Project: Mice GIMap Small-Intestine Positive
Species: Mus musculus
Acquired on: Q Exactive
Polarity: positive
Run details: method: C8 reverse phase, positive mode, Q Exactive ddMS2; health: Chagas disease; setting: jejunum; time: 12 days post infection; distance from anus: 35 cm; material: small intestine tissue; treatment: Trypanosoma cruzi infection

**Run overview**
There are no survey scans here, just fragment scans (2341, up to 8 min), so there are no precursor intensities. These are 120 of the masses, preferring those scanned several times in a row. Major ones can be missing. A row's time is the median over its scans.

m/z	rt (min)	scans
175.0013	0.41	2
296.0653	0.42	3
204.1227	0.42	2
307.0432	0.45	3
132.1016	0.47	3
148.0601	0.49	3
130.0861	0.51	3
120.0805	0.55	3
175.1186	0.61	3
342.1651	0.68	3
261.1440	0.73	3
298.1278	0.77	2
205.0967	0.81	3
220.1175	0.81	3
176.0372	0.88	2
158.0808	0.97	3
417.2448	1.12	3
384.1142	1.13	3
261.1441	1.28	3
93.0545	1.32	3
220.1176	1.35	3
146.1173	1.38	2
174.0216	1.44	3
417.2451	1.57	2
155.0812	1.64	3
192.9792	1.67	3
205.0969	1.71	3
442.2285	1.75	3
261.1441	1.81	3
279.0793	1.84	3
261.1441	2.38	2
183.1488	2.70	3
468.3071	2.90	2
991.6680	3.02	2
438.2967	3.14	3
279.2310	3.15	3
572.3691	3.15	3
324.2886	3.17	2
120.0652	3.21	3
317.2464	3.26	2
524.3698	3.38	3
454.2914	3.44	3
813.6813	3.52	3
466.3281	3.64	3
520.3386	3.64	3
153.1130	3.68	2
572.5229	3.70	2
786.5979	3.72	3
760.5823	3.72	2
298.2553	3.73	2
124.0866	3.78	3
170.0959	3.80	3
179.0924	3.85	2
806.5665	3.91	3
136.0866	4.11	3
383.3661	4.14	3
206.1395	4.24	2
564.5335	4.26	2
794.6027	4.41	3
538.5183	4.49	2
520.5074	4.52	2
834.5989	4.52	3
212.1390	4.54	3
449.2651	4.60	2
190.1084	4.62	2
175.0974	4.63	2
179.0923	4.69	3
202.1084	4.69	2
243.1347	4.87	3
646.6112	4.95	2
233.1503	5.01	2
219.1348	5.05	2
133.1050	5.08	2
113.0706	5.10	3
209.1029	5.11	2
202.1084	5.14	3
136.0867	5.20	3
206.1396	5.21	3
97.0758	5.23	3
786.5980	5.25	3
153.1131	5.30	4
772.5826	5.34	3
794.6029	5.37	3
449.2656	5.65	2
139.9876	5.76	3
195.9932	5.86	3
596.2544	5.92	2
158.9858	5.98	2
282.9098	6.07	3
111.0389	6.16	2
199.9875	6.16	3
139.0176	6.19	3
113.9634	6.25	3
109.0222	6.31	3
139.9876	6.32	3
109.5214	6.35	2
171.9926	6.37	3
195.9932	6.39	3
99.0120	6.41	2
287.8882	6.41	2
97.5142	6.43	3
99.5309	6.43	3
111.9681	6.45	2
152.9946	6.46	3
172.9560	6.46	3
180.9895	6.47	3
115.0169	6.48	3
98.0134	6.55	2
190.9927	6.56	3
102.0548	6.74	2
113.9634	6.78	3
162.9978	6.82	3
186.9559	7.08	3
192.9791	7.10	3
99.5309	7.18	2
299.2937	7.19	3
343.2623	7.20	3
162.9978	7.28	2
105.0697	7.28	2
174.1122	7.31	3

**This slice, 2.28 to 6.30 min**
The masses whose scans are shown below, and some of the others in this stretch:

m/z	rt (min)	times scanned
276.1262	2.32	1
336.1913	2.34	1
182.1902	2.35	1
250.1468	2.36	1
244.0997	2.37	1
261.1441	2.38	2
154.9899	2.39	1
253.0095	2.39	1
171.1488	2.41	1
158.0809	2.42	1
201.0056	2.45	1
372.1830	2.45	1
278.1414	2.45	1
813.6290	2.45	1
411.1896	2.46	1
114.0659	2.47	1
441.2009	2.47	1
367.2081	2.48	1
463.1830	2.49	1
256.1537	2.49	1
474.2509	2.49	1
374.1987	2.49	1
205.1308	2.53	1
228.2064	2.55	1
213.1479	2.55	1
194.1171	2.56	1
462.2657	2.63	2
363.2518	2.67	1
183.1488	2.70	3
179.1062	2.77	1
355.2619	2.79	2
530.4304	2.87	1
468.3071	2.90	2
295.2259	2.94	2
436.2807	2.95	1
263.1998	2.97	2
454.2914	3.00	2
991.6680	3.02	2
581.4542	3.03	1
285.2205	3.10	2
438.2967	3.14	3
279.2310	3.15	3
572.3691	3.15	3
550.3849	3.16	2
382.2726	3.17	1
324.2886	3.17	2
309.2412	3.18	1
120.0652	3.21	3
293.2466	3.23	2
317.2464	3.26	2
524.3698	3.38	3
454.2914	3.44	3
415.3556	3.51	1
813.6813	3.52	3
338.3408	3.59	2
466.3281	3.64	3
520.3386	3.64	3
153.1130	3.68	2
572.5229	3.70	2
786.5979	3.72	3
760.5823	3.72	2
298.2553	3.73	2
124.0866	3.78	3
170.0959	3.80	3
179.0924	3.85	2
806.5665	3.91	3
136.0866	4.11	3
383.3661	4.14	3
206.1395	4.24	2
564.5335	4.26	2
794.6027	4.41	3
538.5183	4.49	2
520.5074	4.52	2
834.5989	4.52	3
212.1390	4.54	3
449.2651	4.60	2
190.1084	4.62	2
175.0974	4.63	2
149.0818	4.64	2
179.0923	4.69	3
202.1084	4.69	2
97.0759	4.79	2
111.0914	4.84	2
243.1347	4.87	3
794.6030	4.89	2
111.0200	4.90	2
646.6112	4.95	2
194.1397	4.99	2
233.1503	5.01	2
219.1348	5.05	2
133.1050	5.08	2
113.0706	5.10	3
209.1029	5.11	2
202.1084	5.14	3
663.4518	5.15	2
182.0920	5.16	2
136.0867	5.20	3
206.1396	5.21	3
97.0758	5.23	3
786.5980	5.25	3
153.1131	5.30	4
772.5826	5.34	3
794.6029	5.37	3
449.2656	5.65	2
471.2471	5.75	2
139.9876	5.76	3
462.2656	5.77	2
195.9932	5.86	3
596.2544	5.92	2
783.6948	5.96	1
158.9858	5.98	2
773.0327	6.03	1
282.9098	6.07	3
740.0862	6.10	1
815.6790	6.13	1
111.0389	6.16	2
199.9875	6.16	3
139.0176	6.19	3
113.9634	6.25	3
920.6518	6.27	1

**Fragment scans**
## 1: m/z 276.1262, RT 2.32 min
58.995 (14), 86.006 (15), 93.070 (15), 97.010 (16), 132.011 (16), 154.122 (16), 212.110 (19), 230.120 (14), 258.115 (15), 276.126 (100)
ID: [M+H]+ of C12H21NO4S; best candidate, uncertain: 2-(7-carboxyheptyl)-1,3-thiazolidine-4-carboxylic acid, O=C(O)CCCCCCCC1NC(C(=O)O)CS1.
Candidates for C12H21NO4S [M+H]+, with the chance of each: 2-(7-carboxyheptyl)-1,3-thiazolidine-4-carboxylic acid, O=C(O)CCCCCCCC1NC(C(=O)O)CS1 68%; none of these 32%
Assigned peaks: m/z 58.995 C2H3S+; m/z 86.006 C3H4NS+; m/z 93.070 C7H9+; m/z 97.010 C5H5S+; m/z 132.011 C4H6NO2S+; m/z 154.122 C9H16NO+; m/z 212.110 C11H18NOS+; m/z 230.120 C11H20NO2S+; m/z 258.115 C12H20NO3S+; m/z 276.126 C12H22NO4S+ (precursor)

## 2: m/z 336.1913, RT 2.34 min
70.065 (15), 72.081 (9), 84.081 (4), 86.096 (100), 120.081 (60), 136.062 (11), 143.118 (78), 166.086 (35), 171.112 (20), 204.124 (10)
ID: C17H26N3O4+; most likely C17H25N3O4 as [M+H]+. No structure assigned.
Candidates for C17H25N3O4 [M+H]+, with the chance of each: Gly-Ile-Phe, CCC(C)C(NC(=O)CN)C(=O)NC(Cc1ccccc1)C(=O)O 22%; Gly-Leu-Phe, CC(C)CC(NC(=O)CN)C(=O)NC(Cc1ccccc1)C(=O)O 19%; none of these 59%
Assigned peaks: m/z 70.065 C4H8N+; m/z 72.081 C4H10N+; m/z 84.081 C5H10N+; m/z 86.096 C5H12N+; m/z 120.081 C8H10N+; m/z 143.118 C7H15N2O+; m/z 166.086 C9H12NO2+; m/z 171.112 C8H15N2O2+

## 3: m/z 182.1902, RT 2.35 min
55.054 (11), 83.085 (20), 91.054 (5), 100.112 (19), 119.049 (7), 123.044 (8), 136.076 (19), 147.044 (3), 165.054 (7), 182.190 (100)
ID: Ion formula C12H24N+; adduct and structure open.

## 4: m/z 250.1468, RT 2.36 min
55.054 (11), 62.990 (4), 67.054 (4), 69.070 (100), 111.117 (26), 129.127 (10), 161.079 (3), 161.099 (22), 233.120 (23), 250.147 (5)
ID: Ion formula C11H24NO3S+; adduct and structure open.
Assigned peaks: m/z 55.054 C4H7+; m/z 62.990 CH3OS+; m/z 69.070 C5H9+; m/z 111.117 C8H15+; m/z 129.127 C8H17O+; m/z 161.099 C8H17OS+; m/z 233.120 C11H21O3S+; m/z 250.147 C11H24NO3S+ (precursor)

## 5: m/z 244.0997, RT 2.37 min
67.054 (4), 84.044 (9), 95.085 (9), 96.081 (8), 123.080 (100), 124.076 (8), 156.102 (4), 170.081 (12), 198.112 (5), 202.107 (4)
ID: Best ion formula, uncertain: C11H18NO3S+. This ion alone may not settle the call.
Assigned peaks: m/z 67.054 C5H7+; m/z 84.044 C4H6NO+; m/z 95.085 C7H11+; m/z 96.081 C6H10N+; m/z 123.080 C8H11O+; m/z 124.076 C7H10NO+; m/z 156.102 C8H14NO2+; m/z 170.081 C8H12NO3+; m/z 198.112 C10H16NO3+

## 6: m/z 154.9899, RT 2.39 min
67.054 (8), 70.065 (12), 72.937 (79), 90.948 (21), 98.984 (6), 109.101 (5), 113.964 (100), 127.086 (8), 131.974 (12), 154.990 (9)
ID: Reads as inorganic or metal-containing ion.

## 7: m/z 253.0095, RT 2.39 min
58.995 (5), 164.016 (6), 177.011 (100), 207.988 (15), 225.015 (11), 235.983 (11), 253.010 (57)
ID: [M+H]+ of C10H8N2O2S2; best candidate, uncertain: Oc1ccc2nc(C3=NC(O)CS3)sc2c1.
Candidates for C10H8N2O2S2 [M+H]+, with the chance of each: Oc1ccc2nc(C3=NC(O)CS3)sc2c1 63%; Oc1cccc2sc(C3=NC(O)CS3)nc12 (in silico) 3%; none of these 34%
Assigned peaks: m/z 58.995 C2H3S+; m/z 164.016 C8H6NOS+; m/z 177.011 C8H5N2OS+; m/z 207.988 C9H6NOS2+; m/z 225.015 C9H9N2OS2+; m/z 235.983 C10H6NO2S2+; m/z 253.010 C10H9N2O2S2+ (precursor)

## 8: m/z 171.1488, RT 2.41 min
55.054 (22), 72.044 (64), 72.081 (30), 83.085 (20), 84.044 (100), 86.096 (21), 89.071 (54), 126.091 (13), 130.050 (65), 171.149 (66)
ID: C9H19N2O+; most likely C9H18N2O as [M+H]+. No structure assigned.
Candidates for C9H18N2O [M+H]+, with the chance of each: 3-Cyclohexyl-1,1-dimethylurea, CN(C)C(=O)NC1CCCCC1 20%; none of these 80%
Assigned peaks: m/z 55.054 C4H7+; m/z 72.044 C3H6NO+; m/z 72.081 C4H10N+; m/z 83.085 C6H11+; m/z 84.044 C4H6NO+; m/z 86.096 C5H12N+; m/z 89.071 C3H9N2O+; m/z 126.091 C7H12NO+; m/z 171.149 C9H19N2O+ (precursor)

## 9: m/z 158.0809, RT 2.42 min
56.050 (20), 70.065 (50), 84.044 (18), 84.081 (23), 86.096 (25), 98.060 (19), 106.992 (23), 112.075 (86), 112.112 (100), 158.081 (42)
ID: Ion formula C7H12NO3+; adduct and structure open.
Assigned peaks: m/z 56.050 C3H6N+; m/z 70.065 C4H8N+; m/z 84.044 C4H6NO+; m/z 84.081 C5H10N+; m/z 86.096 C5H12N+; m/z 98.060 C5H8NO+; m/z 112.075 C6H10NO+; m/z 158.081 C7H12NO3+ (precursor)

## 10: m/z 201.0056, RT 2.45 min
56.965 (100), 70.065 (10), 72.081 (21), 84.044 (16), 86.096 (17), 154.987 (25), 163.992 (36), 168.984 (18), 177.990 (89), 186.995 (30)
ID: Low-mass fragments fit 84.044 C4H6NO+. Often a marker: 84.044 (glutamate or glutamine fragment); isomers are possible. Formula: undetermined. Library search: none.

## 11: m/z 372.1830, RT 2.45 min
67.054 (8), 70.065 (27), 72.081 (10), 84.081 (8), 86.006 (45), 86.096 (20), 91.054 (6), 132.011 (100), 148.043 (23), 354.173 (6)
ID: The ion is best explained as C18H30NO5S+.
Assigned peaks: m/z 67.054 C5H7+; m/z 70.065 C4H8N+; m/z 72.081 C4H10N+; m/z 84.081 C5H10N+; m/z 86.006 C3H4NS+; m/z 86.096 C5H12N+; m/z 91.054 C7H7+; m/z 132.011 C4H6NO2S+; m/z 148.043 C5H10NO2S+; m/z 354.173 C18H28NO4S+

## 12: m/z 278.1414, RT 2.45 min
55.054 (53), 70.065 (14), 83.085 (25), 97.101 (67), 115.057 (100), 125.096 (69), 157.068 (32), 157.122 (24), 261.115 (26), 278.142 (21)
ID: C12H24NO4S+; most likely C12H23NO4S as [M+H]+. No structure assigned.
Candidates for C12H23NO4S [M+H]+, with the chance of each: CCCCCC(CC(=O)OC)SCC(N)C(=O)O (in silico) 22%; none of these 78%
Assigned peaks: m/z 55.054 C4H7+; m/z 70.065 C4H8N+; m/z 83.085 C6H11+; m/z 97.101 C7H13+; m/z 115.057 C6H11S+; m/z 125.096 C8H13O+; m/z 157.068 C8H13OS+; m/z 157.122 C9H17O2+; m/z 261.115 C12H21O4S+; m/z 278.142 C12H24NO4S+ (precursor)

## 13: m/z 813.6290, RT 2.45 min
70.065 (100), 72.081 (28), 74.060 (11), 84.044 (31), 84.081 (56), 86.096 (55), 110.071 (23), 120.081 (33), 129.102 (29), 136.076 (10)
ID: Low-mass fragments fit 136.076 C8H10NO+, 129.102 C6H13N2O+, 120.081 C8H10N+, 110.071 C5H8N3+, 86.096 C5H12N+, 84.081 C5H10N+, 84.044 C4H6NO+, 74.060 C3H8NO+, 72.081 C4H10N+, 70.065 C4H8N+. Often a marker: 120.081 (phenylalanine immonium), 110.071 (histidine immonium), 86.096 (leucine or isoleucine immonium); isomers are possible. Formula: undetermined. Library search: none.

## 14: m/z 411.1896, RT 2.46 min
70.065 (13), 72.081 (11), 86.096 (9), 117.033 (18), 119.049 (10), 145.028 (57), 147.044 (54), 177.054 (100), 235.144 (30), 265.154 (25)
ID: [M+H]+ of C23H26N2O5, probably COc1cc(C=CC(=O)NCCCCNC(=O)C=Cc2ccc(O)cc2)ccc1O.
Candidates for C23H26N2O5 [M+H]+, with the chance of each: COc1cc(C=CC(=O)NCCCCNC(=O)C=Cc2ccc(O)cc2)ccc1O 73%; Coumaroyl feruloylputrescine, COc1cc(C=CC(=O)N(CCCCN)C(=O)C=Cc2ccc(O)cc2)ccc1O 4%; none of these 23%
Assigned peaks: m/z 70.065 C4H8N+; m/z 72.081 C4H10N+; m/z 86.096 C5H12N+; m/z 117.033 C8H5O+; m/z 119.049 C8H7O+ from *C=Cc1ccc(O)cc1; m/z 145.028 C9H5O2+; m/z 147.044 C9H7O2+ coumaroyl acylium; m/z 177.054 C10H9O3+ feruloyl acylium; m/z 235.144 C13H19N2O2+ from *NCCCCNC(=O)C=Cc1ccc(O)cc1; m/z 265.154 C14H21N2O3+

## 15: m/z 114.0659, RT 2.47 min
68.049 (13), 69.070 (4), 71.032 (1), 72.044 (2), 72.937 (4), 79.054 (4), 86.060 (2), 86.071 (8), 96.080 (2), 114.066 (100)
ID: Ion formula C4H8N3O+; adduct and structure open.

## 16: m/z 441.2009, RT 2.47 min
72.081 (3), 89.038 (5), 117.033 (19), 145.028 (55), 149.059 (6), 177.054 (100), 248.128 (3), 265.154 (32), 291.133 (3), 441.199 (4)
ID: Level 3: C24H28N2O6 | [M+H]+ | Diferuloyl putrescine or isomer | COc1cc(C=CC(=O)NCCCCNC(=O)C=Cc2ccc(O)c(OC)c2)ccc1O.
Assigned peaks: m/z 117.033 C8H5O+; m/z 145.028 C9H5O2+; m/z 149.059 C9H9O2+; m/z 177.054 C10H9O3+; m/z 248.128 C14H18NO3+; m/z 265.154 C14H21N2O3+; m/z 291.133 C15H19N2O4+; m/z 441.199 C24H29N2O6+ (precursor)

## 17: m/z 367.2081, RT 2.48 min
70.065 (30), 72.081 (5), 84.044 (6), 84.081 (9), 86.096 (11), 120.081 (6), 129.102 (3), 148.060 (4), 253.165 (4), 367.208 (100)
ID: Formula candidates: C16H27N6O4+ 0.89. The first would be C16H26N6O4 as [M+H]+. If C16H27N6O4+: assigned product ions: 253.165 C12H21N4O2+, 148.060 C5H10NO4+, 129.102 C6H13N2O+, 120.081 C8H10N+, 86.096 C5H12N+, 84.081 C5H10N+, 84.044 C4H6NO+, 72.081 C4H10N+, 70.065 C4H8N+. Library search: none.

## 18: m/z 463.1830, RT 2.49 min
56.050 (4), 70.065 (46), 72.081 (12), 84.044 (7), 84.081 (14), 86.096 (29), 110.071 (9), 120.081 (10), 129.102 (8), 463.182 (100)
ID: Appears at about the same time as scan 16, and the two masses fit one molecule, C24H28N2O6, as [M+H]+ there and [M+Na]+ here. [M+Na]+ of C24H28N2O6; best candidate, uncertain: Diferuloyl putrescine, COc1cc(C=CC(=O)NCCCCNC(=O)C=Cc2ccc(O)c(OC)c2)ccc1O. Likely class: Cinnamic acids and derivatives.
Candidates for C24H28N2O6 [M+Na]+, with the chance of each: Diferuloyl putrescine, COc1cc(C=CC(=O)NCCCCNC(=O)C=Cc2ccc(O)c(OC)c2)ccc1O 64%; COc1ccc(C=CC(=O)NCCCCNC(=O)C=Cc2ccc(OC)c(O)c2)cc1O 5%; none of these 31%
Assigned peaks: m/z 56.050 C3H6N+; m/z 70.065 C4H8N+; m/z 72.081 C4H10N+; m/z 84.044 C4H6NO+; m/z 84.081 C5H10N+; m/z 86.096 C5H12N+; m/z 120.081 C8H10N+; m/z 129.102 C6H13N2O+; m/z 463.182 C24H28N2NaO6+ (precursor)

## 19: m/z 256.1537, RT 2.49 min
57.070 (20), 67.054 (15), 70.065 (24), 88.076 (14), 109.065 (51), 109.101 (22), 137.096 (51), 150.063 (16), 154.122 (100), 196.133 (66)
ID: Ion formula C13H22NO4+; adduct and structure open.
Assigned peaks: m/z 57.070 C4H9+; m/z 67.054 C5H7+; m/z 70.065 C4H8N+; m/z 88.076 C4H10NO+; m/z 109.065 C7H9O+; m/z 109.101 C8H13+; m/z 137.096 C9H13O+; m/z 154.122 C9H16NO+; m/z 196.133 C11H18NO2+

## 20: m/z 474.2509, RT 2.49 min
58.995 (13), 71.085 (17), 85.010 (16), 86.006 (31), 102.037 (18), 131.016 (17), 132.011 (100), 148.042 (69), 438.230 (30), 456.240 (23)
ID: C23H40NO7S+; most likely C23H39NO7S as [M+H]+. No structure assigned. Likely class: Carboxylic acids and derivatives.
Assigned peaks: m/z 58.995 C2H3S+; m/z 71.085 C5H11+; m/z 85.010 C4H5S+; m/z 86.006 C3H4NS+; m/z 102.037 C4H8NS+; m/z 131.016 C5H7O2S+; m/z 132.011 C4H6NO2S+; m/z 148.042 C5H10NO2S+; m/z 438.230 C23H36NO5S+; m/z 456.240 C23H38NO6S+

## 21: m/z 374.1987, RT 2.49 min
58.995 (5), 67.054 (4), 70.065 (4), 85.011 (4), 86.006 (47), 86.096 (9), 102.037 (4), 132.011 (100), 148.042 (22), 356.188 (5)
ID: Best ion formula, uncertain: C18H32NO5S+.
Assigned peaks: m/z 58.995 C2H3S+; m/z 67.054 C5H7+; m/z 70.065 C4H8N+; m/z 85.011 C4H5S+; m/z 86.006 C3H4NS+; m/z 86.096 C5H12N+; m/z 102.037 C4H8NS+; m/z 132.011 C4H6NO2S+; m/z 148.042 C5H10NO2S+; m/z 356.188 C18H30NO4S+

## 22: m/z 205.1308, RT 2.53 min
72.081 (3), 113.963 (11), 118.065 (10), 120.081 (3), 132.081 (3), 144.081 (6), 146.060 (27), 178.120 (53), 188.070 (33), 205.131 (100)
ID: Best ion formula, uncertain: C10H18N2NaO+.

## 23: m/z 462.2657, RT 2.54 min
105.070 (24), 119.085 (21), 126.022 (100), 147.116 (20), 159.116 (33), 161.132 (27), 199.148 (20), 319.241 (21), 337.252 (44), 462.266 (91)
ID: Best ion formula, uncertain: C26H40NO4S+. May be an in-source fragment.
Assigned peaks: m/z 105.070 C8H9+; m/z 119.085 C9H11+; m/z 126.022 C2H8NO3S+; m/z 147.116 C11H15+; m/z 159.116 C12H15+; m/z 161.132 C12H17+; m/z 199.148 C15H19+; m/z 319.241 C24H31+; m/z 337.252 C24H33O+; m/z 462.266 C26H40NO4S+ (precursor)

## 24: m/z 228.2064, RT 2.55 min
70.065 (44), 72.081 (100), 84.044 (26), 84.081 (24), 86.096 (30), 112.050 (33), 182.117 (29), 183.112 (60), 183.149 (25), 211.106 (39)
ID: Ion formula C12H26N3O+; adduct and structure open. This scan alone may not settle the call.
Assigned peaks: m/z 70.065 C4H8N+; m/z 72.081 C4H10N+; m/z 84.044 C4H6NO+; m/z 84.081 C5H10N+; m/z 86.096 C5H12N+; m/z 183.149 C10H19N2O+

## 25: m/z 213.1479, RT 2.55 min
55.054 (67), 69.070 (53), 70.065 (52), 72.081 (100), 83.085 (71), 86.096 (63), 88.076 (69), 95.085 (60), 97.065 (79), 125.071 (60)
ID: Low-mass fragments fit 97.065 C6H9O+, 95.085 C7H11+, 83.085 C6H11+, 69.070 C5H9+, 55.054 C4H7+. Formula: undetermined. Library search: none.

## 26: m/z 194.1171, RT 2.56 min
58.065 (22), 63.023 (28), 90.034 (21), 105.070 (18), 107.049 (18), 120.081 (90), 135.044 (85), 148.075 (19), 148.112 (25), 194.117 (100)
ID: C11H16NO2+; most likely C11H15NO2 as [M+H]+. No structure assigned.
Assigned peaks: m/z 58.065 C3H8N+; m/z 63.023 C5H3+; m/z 90.034 C6H4N+; m/z 105.070 C8H9+; m/z 107.049 C7H7O+; m/z 120.081 C8H10N+; m/z 135.044 C8H7O2+; m/z 148.075 C9H10NO+; m/z 148.112 C10H14N+; m/z 194.117 C11H16NO2+ (precursor)

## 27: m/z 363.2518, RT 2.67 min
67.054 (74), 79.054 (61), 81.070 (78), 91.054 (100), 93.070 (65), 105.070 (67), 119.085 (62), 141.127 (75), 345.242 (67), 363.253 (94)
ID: Ion formula C22H35O4+; adduct and structure open.
Assigned peaks: m/z 67.054 C5H7+; m/z 79.054 C6H7+; m/z 81.070 C6H9+; m/z 91.054 C7H7+; m/z 93.070 C7H9+; m/z 105.070 C8H9+; m/z 119.085 C9H11+; m/z 141.127 C9H17O+; m/z 345.242 C22H33O3+; m/z 363.253 C22H35O4+ (precursor)

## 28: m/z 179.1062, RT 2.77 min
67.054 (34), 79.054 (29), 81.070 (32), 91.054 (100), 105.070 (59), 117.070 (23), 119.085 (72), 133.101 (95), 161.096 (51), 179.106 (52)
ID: Ion formula C11H15O2+; adduct and structure open.
Assigned peaks: m/z 67.054 C5H7+; m/z 79.054 C6H7+; m/z 81.070 C6H9+; m/z 91.054 C7H7+; m/z 105.070 C8H9+; m/z 117.070 C9H9+; m/z 119.085 C9H11+; m/z 133.101 C10H13+; m/z 161.096 C11H13O+; m/z 179.106 C11H15O2+ (precursor)

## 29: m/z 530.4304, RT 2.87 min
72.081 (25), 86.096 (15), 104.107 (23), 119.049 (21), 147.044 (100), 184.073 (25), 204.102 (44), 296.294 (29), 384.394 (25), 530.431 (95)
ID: C32H56N3O3+; most likely C32H55N3O3 as [M+H]+. No structure assigned.
Candidates for C32H55N3O3 [M+H]+, with the chance of each: CCCCCCCCCCCCCCCC(=O)NCCCCN(CCCN)C(=O)C=Cc1ccc(O)cc1 (in silico) 12%; none of these 88%
Assigned peaks: m/z 72.081 C4H10N+; m/z 86.096 C5H12N+; m/z 104.107 C5H14NO+; m/z 119.049 C8H7O+; m/z 147.044 C9H7O2+; m/z 204.102 C12H14NO2+; m/z 296.294 C19H38NO+; m/z 384.394 C23H50N3O+; m/z 530.431 C32H56N3O3+ (precursor)

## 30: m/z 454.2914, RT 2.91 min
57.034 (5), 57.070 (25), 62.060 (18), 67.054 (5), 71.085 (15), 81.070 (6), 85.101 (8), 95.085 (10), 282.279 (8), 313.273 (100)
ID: lysophosphatidylethanolamine; LPE 16:0; C21H44NO7P; [M+H]+.
Assigned peaks: m/z 57.034 C3H5O+; m/z 57.070 C4H9+; m/z 62.060 C2H8NO+; m/z 67.054 C5H7+; m/z 71.085 C5H11+; m/z 81.070 C6H9+; m/z 85.101 C6H13+; m/z 95.085 C7H11+; m/z 282.279 C18H36NO+; m/z 313.273 C19H37O3+

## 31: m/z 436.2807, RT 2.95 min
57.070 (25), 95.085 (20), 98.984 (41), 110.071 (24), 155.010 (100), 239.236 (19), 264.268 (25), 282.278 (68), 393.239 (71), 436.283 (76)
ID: Appears at about the same time as scan 30, and together they fit one molecule, C21H44NO7P, as [M+H]+ there and [M+H-H2O]+ here. That would make the ion C21H43NO6P+.
Assigned peaks: m/z 57.070 C4H9+; m/z 95.085 C7H11+; m/z 98.984 H4O4P+; m/z 155.010 C3H8O5P+; m/z 239.236 C16H31O+; m/z 264.268 C18H34N+; m/z 282.278 C18H36NO+; m/z 393.239 C19H38O6P+; m/z 436.283 C21H43NO6P+ (precursor)

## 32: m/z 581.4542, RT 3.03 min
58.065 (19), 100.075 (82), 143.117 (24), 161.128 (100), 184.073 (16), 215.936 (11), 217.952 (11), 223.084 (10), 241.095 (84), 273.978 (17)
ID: Ion formula C38H61O4+; adduct and structure open. This scan alone may not settle the call. Much of the strong signal is not assigned to this ion.

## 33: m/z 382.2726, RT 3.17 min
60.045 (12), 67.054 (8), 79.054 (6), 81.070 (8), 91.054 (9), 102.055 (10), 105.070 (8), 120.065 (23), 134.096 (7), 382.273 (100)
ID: Best ion formula, uncertain: C25H36NO2+. This ion alone may not settle the call.
Assigned peaks: m/z 60.045 C2H6NO+; m/z 67.054 C5H7+; m/z 79.054 C6H7+; m/z 81.070 C6H9+; m/z 91.054 C7H7+; m/z 102.055 C4H8NO2+; m/z 105.070 C8H9+; m/z 134.096 C9H12N+; m/z 382.273 C25H36NO2+ (precursor)

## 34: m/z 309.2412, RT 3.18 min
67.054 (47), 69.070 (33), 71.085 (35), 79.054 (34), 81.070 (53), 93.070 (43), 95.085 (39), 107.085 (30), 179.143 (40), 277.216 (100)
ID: Ion formula C19H33O3+; adduct and structure open.
Assigned peaks: m/z 67.054 C5H7+; m/z 69.070 C5H9+; m/z 71.085 C5H11+; m/z 79.054 C6H7+; m/z 81.070 C6H9+; m/z 93.070 C7H9+; m/z 95.085 C7H11+; m/z 107.085 C8H11+; m/z 179.143 C12H19O+; m/z 277.216 C18H29O2+

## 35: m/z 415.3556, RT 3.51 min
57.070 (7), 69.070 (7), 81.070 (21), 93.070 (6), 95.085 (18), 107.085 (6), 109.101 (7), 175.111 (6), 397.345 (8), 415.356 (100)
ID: Level 3: related to the [M+H]+ ion of ergocalciferol, C=C1CCC(O)CC1=CC=C1CCCC2(C)C1CCC2C(C)C=CC(C)C(C)C, with +H2O (+18.0106 Da). That gives C28H47O2+. Suggests water added: a hydrated form, or a less dehydrated ion of the same compound. Treat the relationship as a lead only.
Assigned peaks: m/z 57.070 C4H9+; m/z 69.070 C5H9+; m/z 81.070 C6H9+; m/z 93.070 C7H9+; m/z 95.085 C7H11+; m/z 107.085 C8H11+; m/z 109.101 C8H13+; m/z 175.111 C12H15O+; m/z 397.345 C28H45O+; m/z 415.356 C28H47O2+ (precursor)

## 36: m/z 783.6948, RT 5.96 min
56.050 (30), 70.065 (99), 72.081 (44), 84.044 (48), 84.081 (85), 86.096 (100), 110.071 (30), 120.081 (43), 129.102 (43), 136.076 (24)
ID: Low-mass fragments fit 136.076 C8H10NO+, 129.102 C6H13N2O+, 120.081 C8H10N+, 110.071 C5H8N3+, 86.096 C5H12N+, 84.081 C5H10N+, 84.044 C4H6NO+, 72.081 C4H10N+, 70.065 C4H8N+, 56.050 C3H6N+. Often a marker: 136.076 (tyrosine immonium), 120.081 (phenylalanine immonium), 110.071 (histidine immonium); isomers are possible. Formula: undetermined. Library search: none.

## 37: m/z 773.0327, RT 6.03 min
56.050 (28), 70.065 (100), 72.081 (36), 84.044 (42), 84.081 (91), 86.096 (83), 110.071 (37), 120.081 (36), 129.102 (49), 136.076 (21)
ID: Low-mass fragments fit 136.076 C8H10NO+, 129.102 C6H13N2O+, 120.081 C8H10N+, 110.071 C5H8N3+, 86.096 C5H12N+, 84.081 C5H10N+, 84.044 C4H6NO+, 72.081 C4H10N+, 70.065 C4H8N+, 56.050 C3H6N+. Often a marker: 136.076 (tyrosine immonium), 120.081 (phenylalanine immonium), 110.071 (histidine immonium); isomers are possible. Formula: undetermined. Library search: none.

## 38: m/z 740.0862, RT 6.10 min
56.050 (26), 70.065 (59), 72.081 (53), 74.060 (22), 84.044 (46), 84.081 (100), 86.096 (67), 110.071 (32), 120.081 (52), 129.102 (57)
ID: Low-mass fragments fit 129.102 C6H13N2O+, 120.081 C8H10N+, 110.071 C5H8N3+, 86.096 C5H12N+, 84.081 C5H10N+, 84.044 C4H6NO+, 74.060 C3H8NO+, 72.081 C4H10N+, 70.065 C4H8N+, 56.050 C3H6N+. Often a marker: 120.081 (phenylalanine immonium), 110.071 (histidine immonium), 86.096 (leucine or isoleucine immonium); isomers are possible. Formula: undetermined. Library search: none.

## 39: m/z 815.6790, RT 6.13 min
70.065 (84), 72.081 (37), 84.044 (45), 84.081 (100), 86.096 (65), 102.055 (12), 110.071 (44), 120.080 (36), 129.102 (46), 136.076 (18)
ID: Low-mass fragments fit 136.076 C8H10NO+, 129.102 C6H13N2O+, 120.080 C8H10N+, 110.071 C5H8N3+, 102.055 C4H8NO2+, 86.096 C5H12N+, 84.081 C5H10N+, 84.044 C4H6NO+, 72.081 C4H10N+, 70.065 C4H8N+. Often a marker: 136.076 (tyrosine immonium), 120.080 (phenylalanine immonium), 110.071 (histidine immonium); isomers are possible. Formula: undetermined. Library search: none.

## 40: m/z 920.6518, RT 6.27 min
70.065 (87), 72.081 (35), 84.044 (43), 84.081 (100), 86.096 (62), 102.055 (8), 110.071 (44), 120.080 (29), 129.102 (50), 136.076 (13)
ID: Low-mass fragments fit 136.076 C8H10NO+, 129.102 C6H13N2O+, 120.080 C8H10N+, 110.071 C5H8N3+, 102.055 C4H8NO2+, 86.096 C5H12N+, 84.081 C5H10N+, 84.044 C4H6NO+, 72.081 C4H10N+, 70.065 C4H8N+. Often a marker: 120.080 (phenylalanine immonium), 110.071 (histidine immonium), 86.096 (leucine or isoleucine immonium); isomers are possible. Formula: undetermined. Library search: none.

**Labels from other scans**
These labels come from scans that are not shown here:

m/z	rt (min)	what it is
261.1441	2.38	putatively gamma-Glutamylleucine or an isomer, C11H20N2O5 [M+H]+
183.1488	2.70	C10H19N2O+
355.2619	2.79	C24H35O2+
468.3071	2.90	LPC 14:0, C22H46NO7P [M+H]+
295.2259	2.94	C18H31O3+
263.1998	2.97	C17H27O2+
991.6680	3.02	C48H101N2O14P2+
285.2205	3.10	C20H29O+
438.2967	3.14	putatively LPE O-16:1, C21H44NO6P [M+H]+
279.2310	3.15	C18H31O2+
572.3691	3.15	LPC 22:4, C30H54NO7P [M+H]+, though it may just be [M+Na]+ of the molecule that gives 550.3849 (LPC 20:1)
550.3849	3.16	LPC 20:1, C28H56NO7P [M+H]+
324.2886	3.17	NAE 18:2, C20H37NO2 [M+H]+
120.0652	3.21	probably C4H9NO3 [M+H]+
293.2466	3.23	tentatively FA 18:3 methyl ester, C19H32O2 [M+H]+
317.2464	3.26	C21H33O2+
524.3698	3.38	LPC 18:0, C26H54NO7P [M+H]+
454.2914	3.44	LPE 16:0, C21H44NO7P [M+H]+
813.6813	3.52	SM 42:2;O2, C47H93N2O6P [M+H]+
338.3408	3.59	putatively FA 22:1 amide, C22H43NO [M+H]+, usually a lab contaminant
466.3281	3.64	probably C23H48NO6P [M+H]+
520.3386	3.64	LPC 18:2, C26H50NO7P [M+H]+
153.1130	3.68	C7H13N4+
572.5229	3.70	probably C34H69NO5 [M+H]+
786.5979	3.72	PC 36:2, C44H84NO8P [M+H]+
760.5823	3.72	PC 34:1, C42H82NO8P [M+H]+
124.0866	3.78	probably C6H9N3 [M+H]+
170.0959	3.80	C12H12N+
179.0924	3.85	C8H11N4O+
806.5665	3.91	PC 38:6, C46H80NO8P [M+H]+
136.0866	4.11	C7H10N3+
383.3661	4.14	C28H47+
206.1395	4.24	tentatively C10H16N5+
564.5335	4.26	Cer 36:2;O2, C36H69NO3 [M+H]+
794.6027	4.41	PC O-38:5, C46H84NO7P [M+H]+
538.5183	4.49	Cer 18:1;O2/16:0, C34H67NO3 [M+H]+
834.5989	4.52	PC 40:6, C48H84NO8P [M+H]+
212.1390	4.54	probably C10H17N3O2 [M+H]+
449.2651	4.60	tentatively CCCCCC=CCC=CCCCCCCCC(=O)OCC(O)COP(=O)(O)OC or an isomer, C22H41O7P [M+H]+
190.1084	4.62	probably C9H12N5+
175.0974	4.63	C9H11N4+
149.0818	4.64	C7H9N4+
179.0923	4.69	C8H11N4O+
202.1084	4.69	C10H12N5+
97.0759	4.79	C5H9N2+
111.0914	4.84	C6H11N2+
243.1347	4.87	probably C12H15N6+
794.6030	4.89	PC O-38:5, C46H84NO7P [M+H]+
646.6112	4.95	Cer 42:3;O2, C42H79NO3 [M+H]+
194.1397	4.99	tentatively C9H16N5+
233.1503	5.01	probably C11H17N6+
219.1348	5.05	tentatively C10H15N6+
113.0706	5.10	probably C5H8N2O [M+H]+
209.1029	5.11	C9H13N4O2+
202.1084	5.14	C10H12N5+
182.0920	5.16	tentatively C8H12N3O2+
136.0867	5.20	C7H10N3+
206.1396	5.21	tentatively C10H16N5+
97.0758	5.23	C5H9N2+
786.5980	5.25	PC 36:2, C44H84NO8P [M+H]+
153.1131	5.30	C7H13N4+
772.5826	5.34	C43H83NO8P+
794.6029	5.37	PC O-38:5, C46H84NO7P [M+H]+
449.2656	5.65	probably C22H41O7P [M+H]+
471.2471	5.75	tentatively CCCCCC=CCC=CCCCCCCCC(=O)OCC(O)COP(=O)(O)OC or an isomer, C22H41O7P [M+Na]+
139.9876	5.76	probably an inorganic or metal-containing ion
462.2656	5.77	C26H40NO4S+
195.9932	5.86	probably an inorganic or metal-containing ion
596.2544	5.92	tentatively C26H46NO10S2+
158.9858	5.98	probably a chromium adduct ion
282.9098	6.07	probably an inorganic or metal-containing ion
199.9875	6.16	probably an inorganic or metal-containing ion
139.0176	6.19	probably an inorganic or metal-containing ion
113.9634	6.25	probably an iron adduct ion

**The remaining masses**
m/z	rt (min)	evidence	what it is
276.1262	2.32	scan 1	tentatively 2-(7-carboxyheptyl)-1,3-thiazolidine-4-carboxylic acid, C12H21NO4S [M+H]+
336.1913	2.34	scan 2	probably C17H25N3O4 [M+H]+
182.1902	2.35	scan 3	probably C12H24N+
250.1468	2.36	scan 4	C11H24NO3S+
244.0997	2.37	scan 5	tentatively C11H18NO3S+
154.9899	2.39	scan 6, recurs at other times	probably an inorganic or metal-containing ion (perhaps background, or a peak's tail)
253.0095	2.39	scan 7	tentatively Oc1ccc2nc(C3=NC(O)CS3)sc2c1, C10H8N2O2S2 [M+H]+
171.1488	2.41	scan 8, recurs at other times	probably C9H18N2O [M+H]+ (perhaps background, or a peak's tail)
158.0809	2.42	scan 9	C7H12NO3+
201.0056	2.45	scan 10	not assigned
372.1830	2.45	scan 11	C18H30NO5S+
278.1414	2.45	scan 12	probably C12H23NO4S [M+H]+
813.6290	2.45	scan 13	not assigned
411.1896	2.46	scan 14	likely COc1cc(C=CC(=O)NCCCCNC(=O)C=Cc2ccc(O)cc2)ccc1O, C23H26N2O5 [M+H]+
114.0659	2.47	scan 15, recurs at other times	probably C4H8N3O+ (perhaps background, or a peak's tail)
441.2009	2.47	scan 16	tentatively Diferuloyl putrescine or an isomer, C24H28N2O6 [M+H]+
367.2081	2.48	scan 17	not assigned
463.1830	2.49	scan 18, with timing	probably [M+Na]+ of the molecule that gives 441.2009 (tentatively Diferuloyl putrescine or an isomer)
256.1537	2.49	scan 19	C13H22NO4+
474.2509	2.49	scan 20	probably C23H39NO7S [M+H]+
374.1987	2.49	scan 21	tentatively C18H32NO5S+
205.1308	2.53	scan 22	tentatively C10H18N2NaO+
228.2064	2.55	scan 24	probably C12H26N3O+
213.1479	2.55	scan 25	not assigned
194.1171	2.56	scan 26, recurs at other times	probably C11H15NO2 [M+H]+ (perhaps background, or a peak's tail)
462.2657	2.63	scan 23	tentatively C26H40NO4S+
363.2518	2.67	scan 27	C22H35O4+
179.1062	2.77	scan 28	C11H15O2+
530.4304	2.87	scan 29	probably C32H55N3O3 [M+H]+
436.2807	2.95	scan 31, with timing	probably [M+H-H2O]+ of the molecule that gives 454.2914 (LPE 16:0)
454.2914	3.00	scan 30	LPE 16:0, C21H44NO7P [M+H]+
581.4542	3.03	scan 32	probably C38H61O4+ (the spectrum may be mixed)
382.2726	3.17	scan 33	tentatively C25H36NO2+
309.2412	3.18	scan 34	C19H33O3+
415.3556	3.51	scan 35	C28H47O2+
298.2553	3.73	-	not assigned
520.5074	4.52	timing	probably [M+H-H2O]+ of the molecule that gives 538.5183 (Cer 18:1;O2/16:0)
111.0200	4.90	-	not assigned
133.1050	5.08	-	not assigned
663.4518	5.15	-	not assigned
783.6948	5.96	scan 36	not assigned
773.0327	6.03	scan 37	not assigned
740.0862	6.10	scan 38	not assigned
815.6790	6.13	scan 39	not assigned
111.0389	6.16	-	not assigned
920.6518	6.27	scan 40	not assigned

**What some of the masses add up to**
- At 2.47 min, 2 masses probably come from one molecule, tentatively Diferuloyl putrescine or an isomer (C24H28N2O6): 441.2009 [M+H]+ and 463.1830 [M+Na]+.
- At 3.00 min, 2 masses probably come from one molecule, LPE 16:0 (C21H44NO7P): 454.2914 [M+H]+ and 436.2807 [M+H-H2O]+.
- At 4.49 min, 2 masses probably come from one molecule, Cer 18:1;O2/16:0 (C34H67NO3): 538.5183 [M+H]+ and 520.5074 [M+H-H2O]+.